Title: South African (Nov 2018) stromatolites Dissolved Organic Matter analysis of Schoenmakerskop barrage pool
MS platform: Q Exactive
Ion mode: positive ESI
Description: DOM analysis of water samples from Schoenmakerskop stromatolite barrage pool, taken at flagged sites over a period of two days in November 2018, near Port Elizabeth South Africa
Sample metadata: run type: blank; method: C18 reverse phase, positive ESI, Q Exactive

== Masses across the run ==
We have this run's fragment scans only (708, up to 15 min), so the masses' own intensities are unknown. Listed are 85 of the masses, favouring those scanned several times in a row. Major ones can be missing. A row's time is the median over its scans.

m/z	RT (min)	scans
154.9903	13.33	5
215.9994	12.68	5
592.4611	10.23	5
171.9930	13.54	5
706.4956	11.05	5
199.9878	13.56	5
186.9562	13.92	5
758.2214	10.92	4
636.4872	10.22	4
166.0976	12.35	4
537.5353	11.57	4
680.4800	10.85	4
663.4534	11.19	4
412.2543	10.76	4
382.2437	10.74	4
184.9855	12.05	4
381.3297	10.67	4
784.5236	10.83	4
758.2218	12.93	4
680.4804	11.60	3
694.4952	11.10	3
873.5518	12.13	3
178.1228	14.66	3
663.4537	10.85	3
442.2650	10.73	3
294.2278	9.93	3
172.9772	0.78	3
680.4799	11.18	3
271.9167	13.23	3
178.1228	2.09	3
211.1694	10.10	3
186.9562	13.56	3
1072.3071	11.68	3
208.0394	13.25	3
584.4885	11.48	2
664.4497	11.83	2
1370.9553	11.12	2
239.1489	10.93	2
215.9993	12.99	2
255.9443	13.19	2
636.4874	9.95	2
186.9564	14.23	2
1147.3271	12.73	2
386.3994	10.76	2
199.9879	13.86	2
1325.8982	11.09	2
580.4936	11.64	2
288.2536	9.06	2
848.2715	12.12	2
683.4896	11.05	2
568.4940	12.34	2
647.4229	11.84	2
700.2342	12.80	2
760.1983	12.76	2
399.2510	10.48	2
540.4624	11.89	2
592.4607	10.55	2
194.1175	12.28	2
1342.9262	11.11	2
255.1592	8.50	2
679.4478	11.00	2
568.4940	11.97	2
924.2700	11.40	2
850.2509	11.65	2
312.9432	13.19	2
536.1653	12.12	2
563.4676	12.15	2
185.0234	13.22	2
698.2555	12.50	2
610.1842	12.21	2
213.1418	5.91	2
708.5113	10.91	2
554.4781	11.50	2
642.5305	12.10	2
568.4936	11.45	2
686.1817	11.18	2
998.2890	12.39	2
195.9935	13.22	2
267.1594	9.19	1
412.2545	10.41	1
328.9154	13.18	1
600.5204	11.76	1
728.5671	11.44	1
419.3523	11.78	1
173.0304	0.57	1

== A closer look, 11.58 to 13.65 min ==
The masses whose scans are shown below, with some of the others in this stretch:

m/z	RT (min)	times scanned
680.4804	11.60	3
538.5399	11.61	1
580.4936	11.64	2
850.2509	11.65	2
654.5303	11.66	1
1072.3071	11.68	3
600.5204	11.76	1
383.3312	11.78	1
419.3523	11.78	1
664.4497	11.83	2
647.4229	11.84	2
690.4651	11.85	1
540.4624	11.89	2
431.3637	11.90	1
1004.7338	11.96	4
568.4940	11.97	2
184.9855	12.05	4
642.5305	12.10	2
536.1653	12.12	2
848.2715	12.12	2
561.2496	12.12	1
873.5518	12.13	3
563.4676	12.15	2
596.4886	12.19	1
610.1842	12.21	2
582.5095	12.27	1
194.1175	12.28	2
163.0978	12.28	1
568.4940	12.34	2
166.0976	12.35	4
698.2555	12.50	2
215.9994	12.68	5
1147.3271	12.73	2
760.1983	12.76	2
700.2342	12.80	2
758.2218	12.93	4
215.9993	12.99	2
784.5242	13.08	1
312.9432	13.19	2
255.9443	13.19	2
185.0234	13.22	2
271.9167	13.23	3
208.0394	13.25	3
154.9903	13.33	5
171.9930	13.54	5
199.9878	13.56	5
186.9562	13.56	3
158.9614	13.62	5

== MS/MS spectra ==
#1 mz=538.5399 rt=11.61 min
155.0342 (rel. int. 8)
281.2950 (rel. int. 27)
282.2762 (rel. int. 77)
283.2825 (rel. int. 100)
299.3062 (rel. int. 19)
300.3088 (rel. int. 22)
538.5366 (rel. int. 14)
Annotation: Ion formula C34H69N2O2+; adduct and structure open. What was isolated is the M+1 isotope of that ion.

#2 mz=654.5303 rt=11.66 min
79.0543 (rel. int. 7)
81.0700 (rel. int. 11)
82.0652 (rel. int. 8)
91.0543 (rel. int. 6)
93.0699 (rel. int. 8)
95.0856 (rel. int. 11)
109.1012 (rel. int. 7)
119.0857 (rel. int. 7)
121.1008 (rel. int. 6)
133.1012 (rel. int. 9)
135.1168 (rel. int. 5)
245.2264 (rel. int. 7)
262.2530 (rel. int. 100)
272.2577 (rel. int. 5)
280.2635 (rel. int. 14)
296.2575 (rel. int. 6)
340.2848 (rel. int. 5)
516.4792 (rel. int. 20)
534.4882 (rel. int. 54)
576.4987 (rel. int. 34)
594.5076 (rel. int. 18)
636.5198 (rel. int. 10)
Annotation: C38H72NO7+; most likely C38H71NO7 as [M+H]+. No structure assigned. Estimated probability 0.99.
Fragment ions: m/z 636.5198 C38H70NO6+; m/z 594.5076 C36H68NO5+; m/z 576.4987 C36H66NO4+; m/z 534.4882 C34H64NO3+; m/z 516.4792 C34H62NO2+; m/z 340.2848 C20H38NO3+; m/z 296.2575 C18H34NO2+; m/z 280.2635 C18H34NO+; m/z 272.2577 C16H34NO2+; m/z 262.2530 C18H32N+; m/z 245.2264 C18H29+; m/z 135.1168 C10H15+; m/z 133.1012 C10H13+; m/z 121.1008 C9H13+; m/z 119.0857 C9H11+; m/z 109.1012 C8H13+; m/z 95.0856 C7H11+; m/z 93.0699 C7H9+; m/z 91.0543 C7H7+; m/z 82.0652 C5H8N+; m/z 81.0700 C6H9+; m/z 79.0543 C6H7+

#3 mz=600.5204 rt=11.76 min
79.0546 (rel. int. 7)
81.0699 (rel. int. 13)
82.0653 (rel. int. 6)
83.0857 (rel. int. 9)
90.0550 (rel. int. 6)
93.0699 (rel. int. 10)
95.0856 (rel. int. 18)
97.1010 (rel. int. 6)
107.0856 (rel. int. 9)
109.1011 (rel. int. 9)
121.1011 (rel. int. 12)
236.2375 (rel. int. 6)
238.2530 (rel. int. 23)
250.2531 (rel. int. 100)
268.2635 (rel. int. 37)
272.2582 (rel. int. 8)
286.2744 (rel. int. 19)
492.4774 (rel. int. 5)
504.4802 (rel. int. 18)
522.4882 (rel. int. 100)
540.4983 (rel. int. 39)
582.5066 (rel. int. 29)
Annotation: C35H70NO6+; most likely C35H69NO6 as [M+H]+. No structure assigned. Estimated probability 0.95.
Fragment ions: m/z 582.5066 C35H68NO5+; m/z 540.4983 C33H66NO4+; m/z 522.4882 C33H64NO3+; m/z 492.4774 C32H62NO2+; m/z 286.2744 C17H36NO2+; m/z 272.2582 C16H34NO2+; m/z 268.2635 C17H34NO+; m/z 250.2531 C17H32N+; m/z 238.2530 C16H32N+; m/z 236.2375 C16H30N+; m/z 121.1011 C9H13+; m/z 109.1011 C8H13+; m/z 107.0856 C8H11+; m/z 97.1010 C7H13+; m/z 95.0856 C7H11+; m/z 93.0699 C7H9+; m/z 90.0550 C3H8NO2+; m/z 83.0857 C6H11+; m/z 82.0653 C5H8N+; m/z 81.0699 C6H9+; m/z 79.0546 C6H7+

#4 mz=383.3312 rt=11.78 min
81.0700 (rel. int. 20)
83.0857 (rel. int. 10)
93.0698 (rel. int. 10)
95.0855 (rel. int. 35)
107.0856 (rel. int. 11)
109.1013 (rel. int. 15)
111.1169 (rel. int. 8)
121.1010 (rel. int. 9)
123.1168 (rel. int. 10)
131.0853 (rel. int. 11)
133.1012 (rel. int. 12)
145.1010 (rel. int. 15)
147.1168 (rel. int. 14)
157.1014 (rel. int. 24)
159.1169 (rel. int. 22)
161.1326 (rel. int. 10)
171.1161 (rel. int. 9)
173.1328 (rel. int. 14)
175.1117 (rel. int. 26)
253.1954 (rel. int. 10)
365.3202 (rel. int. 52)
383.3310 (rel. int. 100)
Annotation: Ion formula C27H43O+; adduct and structure open. Estimated probability 1.00. Likely class: Steroids and steroid derivatives.
Fragment ions: m/z 383.3310 C27H43O+ precursor; m/z 365.3202 C27H41+; m/z 253.1954 C19H25+; m/z 175.1117 C12H15O+; m/z 173.1328 C13H17+; m/z 171.1161 C13H15+; m/z 161.1326 C12H17+; m/z 159.1169 C12H15+; m/z 157.1014 C12H13+; m/z 147.1168 C11H15+; m/z 145.1010 C11H13+; m/z 133.1012 C10H13+; m/z 131.0853 C10H11+; m/z 123.1168 C9H15+; m/z 121.1010 C9H13+; m/z 111.1169 C8H15+; m/z 109.1013 C8H13+; m/z 107.0856 C8H11+; m/z 95.0855 C7H11+; m/z 93.0698 C7H9+; m/z 83.0857 C6H11+; m/z 81.0700 C6H9+

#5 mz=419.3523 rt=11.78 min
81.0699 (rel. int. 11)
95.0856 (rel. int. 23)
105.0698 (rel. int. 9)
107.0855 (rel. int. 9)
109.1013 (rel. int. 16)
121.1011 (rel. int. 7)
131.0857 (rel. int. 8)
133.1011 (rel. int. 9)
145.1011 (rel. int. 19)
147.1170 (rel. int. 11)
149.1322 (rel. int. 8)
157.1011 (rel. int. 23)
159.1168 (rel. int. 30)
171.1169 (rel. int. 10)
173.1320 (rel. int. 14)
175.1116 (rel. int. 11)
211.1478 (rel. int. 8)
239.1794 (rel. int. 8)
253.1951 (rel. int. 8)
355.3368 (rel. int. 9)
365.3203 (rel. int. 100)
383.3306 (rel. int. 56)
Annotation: C27H47O3+; most likely C27H46O3 as [M+H]+. No structure assigned. Estimated probability 0.96. Likely class: Steroids and steroid derivatives.
Fragment ions: m/z 383.3306 C27H43O+; m/z 365.3203 C27H41+; m/z 355.3368 C26H43+; m/z 211.1478 C16H19+; m/z 175.1116 C12H15O+; m/z 173.1320 C13H17+; m/z 171.1169 C13H15+; m/z 159.1168 C12H15+; m/z 157.1011 C12H13+; m/z 149.1322 C11H17+; m/z 147.1170 C11H15+; m/z 145.1011 C11H13+; m/z 133.1011 C10H13+; m/z 131.0857 C10H11+; m/z 121.1011 C9H13+; m/z 109.1013 C8H13+; m/z 107.0855 C8H11+; m/z 105.0698 C8H9+; m/z 95.0856 C7H11+; m/z 81.0699 C6H9+

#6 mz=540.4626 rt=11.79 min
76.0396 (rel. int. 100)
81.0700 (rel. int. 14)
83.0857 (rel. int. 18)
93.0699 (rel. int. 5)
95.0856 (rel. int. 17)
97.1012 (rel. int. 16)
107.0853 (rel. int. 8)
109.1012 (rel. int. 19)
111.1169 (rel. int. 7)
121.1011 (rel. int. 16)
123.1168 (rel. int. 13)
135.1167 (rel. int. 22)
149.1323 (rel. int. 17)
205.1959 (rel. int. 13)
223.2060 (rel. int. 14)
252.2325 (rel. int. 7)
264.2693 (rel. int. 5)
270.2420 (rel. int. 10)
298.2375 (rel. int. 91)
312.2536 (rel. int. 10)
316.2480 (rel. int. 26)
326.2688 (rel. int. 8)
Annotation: Ion formula C32H62NO5+; adduct and structure open. Estimated probability 1.00. Likely class: Carboxylic acids and derivatives.
Fragment ions: m/z 326.2688 C19H36NO3+; m/z 316.2480 C17H34NO4+; m/z 312.2536 C18H34NO3+; m/z 298.2375 C17H32NO3+; m/z 270.2420 C16H32NO2+; m/z 264.2693 C18H34N+; m/z 252.2325 C16H30NO+; m/z 223.2060 C15H27O+; m/z 205.1959 C15H25+; m/z 149.1323 C11H17+; m/z 135.1167 C10H15+; m/z 123.1168 C9H15+; m/z 121.1011 C9H13+; m/z 111.1169 C8H15+; m/z 109.1012 C8H13+; m/z 107.0853 C8H11+; m/z 97.1012 C7H13+; m/z 95.0856 C7H11+; m/z 93.0699 C7H9+; m/z 83.0857 C6H11+; m/z 81.0700 C6H9+; m/z 76.0396 C2H6NO2+

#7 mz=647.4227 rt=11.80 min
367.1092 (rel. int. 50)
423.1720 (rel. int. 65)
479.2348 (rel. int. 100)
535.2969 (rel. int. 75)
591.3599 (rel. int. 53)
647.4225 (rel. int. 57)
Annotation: Precursor ion composition C30H63O14+; no structure assigned.
Fragment ions: m/z 647.4225 C30H63O14+ precursor; m/z 591.3599 C26H55O14+; m/z 535.2969 C22H47O14+; m/z 479.2348 C18H39O14+; m/z 423.1720 C14H31O14+; m/z 367.1092 C10H23O14+

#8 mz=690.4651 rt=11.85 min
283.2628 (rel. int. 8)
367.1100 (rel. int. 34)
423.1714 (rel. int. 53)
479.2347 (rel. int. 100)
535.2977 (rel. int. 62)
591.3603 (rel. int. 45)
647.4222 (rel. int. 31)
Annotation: Formula candidates: C43H65NO4P+, score 0.13; C32H68NO14+, score 0.13.

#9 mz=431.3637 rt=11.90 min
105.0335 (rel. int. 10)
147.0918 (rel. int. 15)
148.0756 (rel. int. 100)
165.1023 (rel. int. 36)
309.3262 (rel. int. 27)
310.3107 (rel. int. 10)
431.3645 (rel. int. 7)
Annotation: C27H47N2O2+; most likely C27H46N2O2 as [M+H]+. No structure assigned. Estimated probability 1.00. Likely class: Benzene and substituted derivatives.
Fragment ions: m/z 431.3645 C27H47N2O2+ precursor; m/z 310.3107 C20H40NO+; m/z 309.3262 C20H41N2+; m/z 165.1023 C9H13N2O+; m/z 148.0756 C9H10NO+; m/z 147.0918 C9H11N2+; m/z 105.0335 C7H5O+

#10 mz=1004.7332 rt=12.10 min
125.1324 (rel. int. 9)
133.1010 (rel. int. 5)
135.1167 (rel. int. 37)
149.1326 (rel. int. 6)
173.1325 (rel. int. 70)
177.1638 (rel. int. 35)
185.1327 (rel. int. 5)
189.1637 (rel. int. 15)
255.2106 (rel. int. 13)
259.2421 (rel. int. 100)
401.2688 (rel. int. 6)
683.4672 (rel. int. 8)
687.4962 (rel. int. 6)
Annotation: Ion formula probably C65H98NO7+. Estimated probability 0.54.
Fragment ions: m/z 687.4962 C45H67O5+; m/z 683.4672 C45H63O5+; m/z 401.2688 C25H37O4+; m/z 259.2421 C19H31+; m/z 255.2106 C19H27+; m/z 189.1637 C14H21+; m/z 185.1327 C14H17+; m/z 177.1638 C13H21+; m/z 173.1325 C13H17+; m/z 149.1326 C11H17+; m/z 135.1167 C10H15+; m/z 133.1010 C10H13+; m/z 125.1324 C9H17+

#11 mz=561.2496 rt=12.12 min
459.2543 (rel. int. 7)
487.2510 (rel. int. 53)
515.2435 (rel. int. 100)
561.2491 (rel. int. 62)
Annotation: Ion formula probably C34H33N4O4+. Estimated probability 0.66.
Fragment ions: m/z 561.2491 C34H33N4O4+ precursor; m/z 515.2435 C33H31N4O2+; m/z 459.2543 C31H31N4+

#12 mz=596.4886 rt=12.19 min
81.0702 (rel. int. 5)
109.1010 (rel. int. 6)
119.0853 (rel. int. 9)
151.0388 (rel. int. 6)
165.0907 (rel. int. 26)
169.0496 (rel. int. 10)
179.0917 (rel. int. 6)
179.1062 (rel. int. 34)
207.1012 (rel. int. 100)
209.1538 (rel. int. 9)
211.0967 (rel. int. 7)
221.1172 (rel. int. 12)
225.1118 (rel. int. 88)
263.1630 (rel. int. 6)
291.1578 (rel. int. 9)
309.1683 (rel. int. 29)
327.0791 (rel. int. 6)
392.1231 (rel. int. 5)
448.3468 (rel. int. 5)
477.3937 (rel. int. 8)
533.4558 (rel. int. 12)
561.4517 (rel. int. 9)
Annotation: C35H66NO6+; most likely C35H62O6 as [M+NH4]+. No structure assigned. Estimated probability 0.97.
Fragment ions: m/z 561.4517 C35H61O5+; m/z 533.4558 C34H61O4+; m/z 477.3937 C30H53O4+; m/z 309.1683 C17H25O5+; m/z 291.1578 C17H23O4+; m/z 263.1630 C16H23O3+; m/z 225.1118 C12H17O4+; m/z 221.1172 C13H17O3+; m/z 211.0967 C11H15O4+; m/z 209.1538 C13H21O2+; m/z 207.1012 C12H15O3+; m/z 179.1062 C11H15O2+; m/z 179.0917 C7H15O5+; m/z 169.0496 C8H9O4+; m/z 165.0907 C10H13O2+; m/z 151.0388 C8H7O3+; m/z 119.0853 C9H11+; m/z 109.1010 C8H13+; m/z 81.0702 C6H9+

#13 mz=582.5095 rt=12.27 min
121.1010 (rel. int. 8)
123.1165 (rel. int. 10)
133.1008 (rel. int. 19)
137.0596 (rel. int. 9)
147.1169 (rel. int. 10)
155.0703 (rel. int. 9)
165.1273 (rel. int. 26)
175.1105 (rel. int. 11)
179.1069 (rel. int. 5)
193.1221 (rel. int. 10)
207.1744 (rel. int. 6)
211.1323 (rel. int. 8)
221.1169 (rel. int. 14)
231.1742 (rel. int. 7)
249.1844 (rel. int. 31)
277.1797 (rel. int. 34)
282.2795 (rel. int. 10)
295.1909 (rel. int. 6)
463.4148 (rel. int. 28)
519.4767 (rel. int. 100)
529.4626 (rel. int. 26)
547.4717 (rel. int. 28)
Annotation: C35H68NO5+; most likely C35H64O5 as [M+NH4]+. No structure assigned. Estimated probability 0.87.
Fragment ions: m/z 547.4717 C35H63O4+; m/z 529.4626 C35H61O3+; m/z 519.4767 C34H63O3+; m/z 463.4148 C30H55O3+; m/z 295.1909 C17H27O4+; m/z 282.2795 C18H36NO+; m/z 277.1797 C17H25O3+; m/z 249.1844 C16H25O2+; m/z 231.1742 C16H23O+; m/z 221.1169 C13H17O3+; m/z 211.1323 C12H19O3+; m/z 207.1744 C14H23O+; m/z 193.1221 C12H17O2+; m/z 179.1069 C11H15O2+; m/z 165.1273 C11H17O+; m/z 155.0703 C8H11O3+; m/z 147.1169 C11H15+; m/z 137.0596 C8H9O2+; m/z 133.1008 C10H13+; m/z 123.1165 C9H15+; m/z 121.1010 C9H13+

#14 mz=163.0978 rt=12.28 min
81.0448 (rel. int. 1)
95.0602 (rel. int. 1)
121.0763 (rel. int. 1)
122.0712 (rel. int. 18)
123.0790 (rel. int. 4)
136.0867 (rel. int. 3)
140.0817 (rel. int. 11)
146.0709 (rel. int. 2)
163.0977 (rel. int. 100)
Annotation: Ion formula C8H11N4+; adduct and structure open. Estimated probability 1.00.
Fragment ions: m/z 163.0977 C8H11N4+ precursor; m/z 146.0709 C8H8N3+; m/z 136.0867 C7H10N3+; m/z 123.0790 C6H9N3+•; m/z 122.0712 C6H8N3+; m/z 121.0763 C7H9N2+; m/z 95.0602 C5H7N2+; m/z 81.0448 C4H5N2+

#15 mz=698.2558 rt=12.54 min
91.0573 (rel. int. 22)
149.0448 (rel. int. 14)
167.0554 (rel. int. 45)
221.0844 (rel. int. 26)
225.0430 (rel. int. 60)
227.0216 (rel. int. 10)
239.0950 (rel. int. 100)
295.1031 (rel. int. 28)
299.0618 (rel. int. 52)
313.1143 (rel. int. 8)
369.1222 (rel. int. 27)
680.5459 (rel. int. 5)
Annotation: Likely siloxane background ion. Estimated probability 0.95.

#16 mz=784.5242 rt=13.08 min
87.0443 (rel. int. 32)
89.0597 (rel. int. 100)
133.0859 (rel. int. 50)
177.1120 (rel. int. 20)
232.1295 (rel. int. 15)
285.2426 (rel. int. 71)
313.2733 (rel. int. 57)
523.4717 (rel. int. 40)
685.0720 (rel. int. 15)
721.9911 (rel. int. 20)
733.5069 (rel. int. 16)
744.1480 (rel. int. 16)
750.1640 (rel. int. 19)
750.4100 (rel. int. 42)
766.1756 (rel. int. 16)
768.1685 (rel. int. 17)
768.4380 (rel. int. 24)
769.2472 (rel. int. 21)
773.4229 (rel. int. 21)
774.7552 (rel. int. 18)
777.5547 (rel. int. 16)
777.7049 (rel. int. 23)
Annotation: SQDG 14:0_16:0, C39H74O12S, [M+NH4]+; sulfoquinovosyldiacylglycerol by its class-specific fragments.
Fragment ions: m/z 733.5069 C39H73O12+; m/z 523.4717 C33H63O4+; m/z 313.2733 C19H37O3+; m/z 285.2426 C17H33O3+; m/z 177.1120 C8H17O4+; m/z 133.0859 C6H13O3+; m/z 89.0597 C4H9O2+; m/z 87.0443 C4H7O2+

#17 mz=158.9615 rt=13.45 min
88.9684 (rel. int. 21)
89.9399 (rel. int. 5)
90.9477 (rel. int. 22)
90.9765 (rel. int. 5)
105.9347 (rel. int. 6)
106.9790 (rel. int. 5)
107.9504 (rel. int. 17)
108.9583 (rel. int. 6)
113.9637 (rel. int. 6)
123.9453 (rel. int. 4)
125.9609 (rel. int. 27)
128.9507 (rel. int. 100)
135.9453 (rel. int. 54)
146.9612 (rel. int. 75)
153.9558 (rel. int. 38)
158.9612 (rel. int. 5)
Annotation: Likely salt cluster ion. Estimated probability 0.80.

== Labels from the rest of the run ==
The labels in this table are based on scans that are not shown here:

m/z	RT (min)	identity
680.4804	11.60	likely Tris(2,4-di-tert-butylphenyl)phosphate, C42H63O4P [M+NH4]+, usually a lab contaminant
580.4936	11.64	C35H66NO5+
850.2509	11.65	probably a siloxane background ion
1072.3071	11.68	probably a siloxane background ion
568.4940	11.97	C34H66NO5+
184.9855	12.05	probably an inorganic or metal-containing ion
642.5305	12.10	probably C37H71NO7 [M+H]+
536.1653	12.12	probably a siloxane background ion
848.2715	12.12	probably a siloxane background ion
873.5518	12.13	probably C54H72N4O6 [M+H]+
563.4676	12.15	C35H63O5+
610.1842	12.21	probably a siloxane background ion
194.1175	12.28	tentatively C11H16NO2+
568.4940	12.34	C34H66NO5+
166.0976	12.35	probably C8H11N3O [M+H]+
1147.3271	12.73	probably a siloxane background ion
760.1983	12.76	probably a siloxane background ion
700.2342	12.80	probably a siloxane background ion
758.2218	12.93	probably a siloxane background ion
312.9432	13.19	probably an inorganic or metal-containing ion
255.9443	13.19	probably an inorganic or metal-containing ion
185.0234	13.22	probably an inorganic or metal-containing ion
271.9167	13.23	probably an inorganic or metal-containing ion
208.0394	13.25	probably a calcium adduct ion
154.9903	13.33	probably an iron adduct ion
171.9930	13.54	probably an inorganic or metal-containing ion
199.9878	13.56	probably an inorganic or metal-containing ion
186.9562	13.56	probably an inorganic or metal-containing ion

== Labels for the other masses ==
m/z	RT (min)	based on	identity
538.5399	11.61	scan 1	perhaps an isotope peak of C34H69N2O2+
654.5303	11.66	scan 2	probably C38H71NO7 [M+H]+
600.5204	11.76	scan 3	probably C35H69NO6 [M+H]+
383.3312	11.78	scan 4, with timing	probably [M+H-2H2O]+ of the molecule that gives 419.3523 (C27H46O3)
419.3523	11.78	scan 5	probably C27H46O3 [M+H]+
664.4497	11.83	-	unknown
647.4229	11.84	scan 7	C30H63O14+
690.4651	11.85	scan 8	unknown
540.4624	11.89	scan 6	C32H62NO5+
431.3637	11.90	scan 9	probably C27H46N2O2 [M+H]+
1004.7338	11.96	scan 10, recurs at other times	tentatively C65H98NO7+ (perhaps background, or a peak's tail)
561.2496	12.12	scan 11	tentatively C34H33N4O4+
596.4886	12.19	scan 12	probably C35H62O6 [M+NH4]+
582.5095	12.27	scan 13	probably C35H64O5 [M+NH4]+
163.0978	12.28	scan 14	C8H11N4+
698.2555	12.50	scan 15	probably a siloxane background ion
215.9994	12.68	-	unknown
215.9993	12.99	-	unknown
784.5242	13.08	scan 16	SQDG 14:0_16:0, C39H74O12S [M+NH4]+
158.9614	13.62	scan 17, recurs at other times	probably a salt cluster ion (perhaps background, or a peak's tail)

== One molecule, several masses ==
- At 11.78 min, 2 masses probably come from one molecule, C27H46O3: 419.3523 [M+H]+ and 383.3312 [M+H-2H2O]+.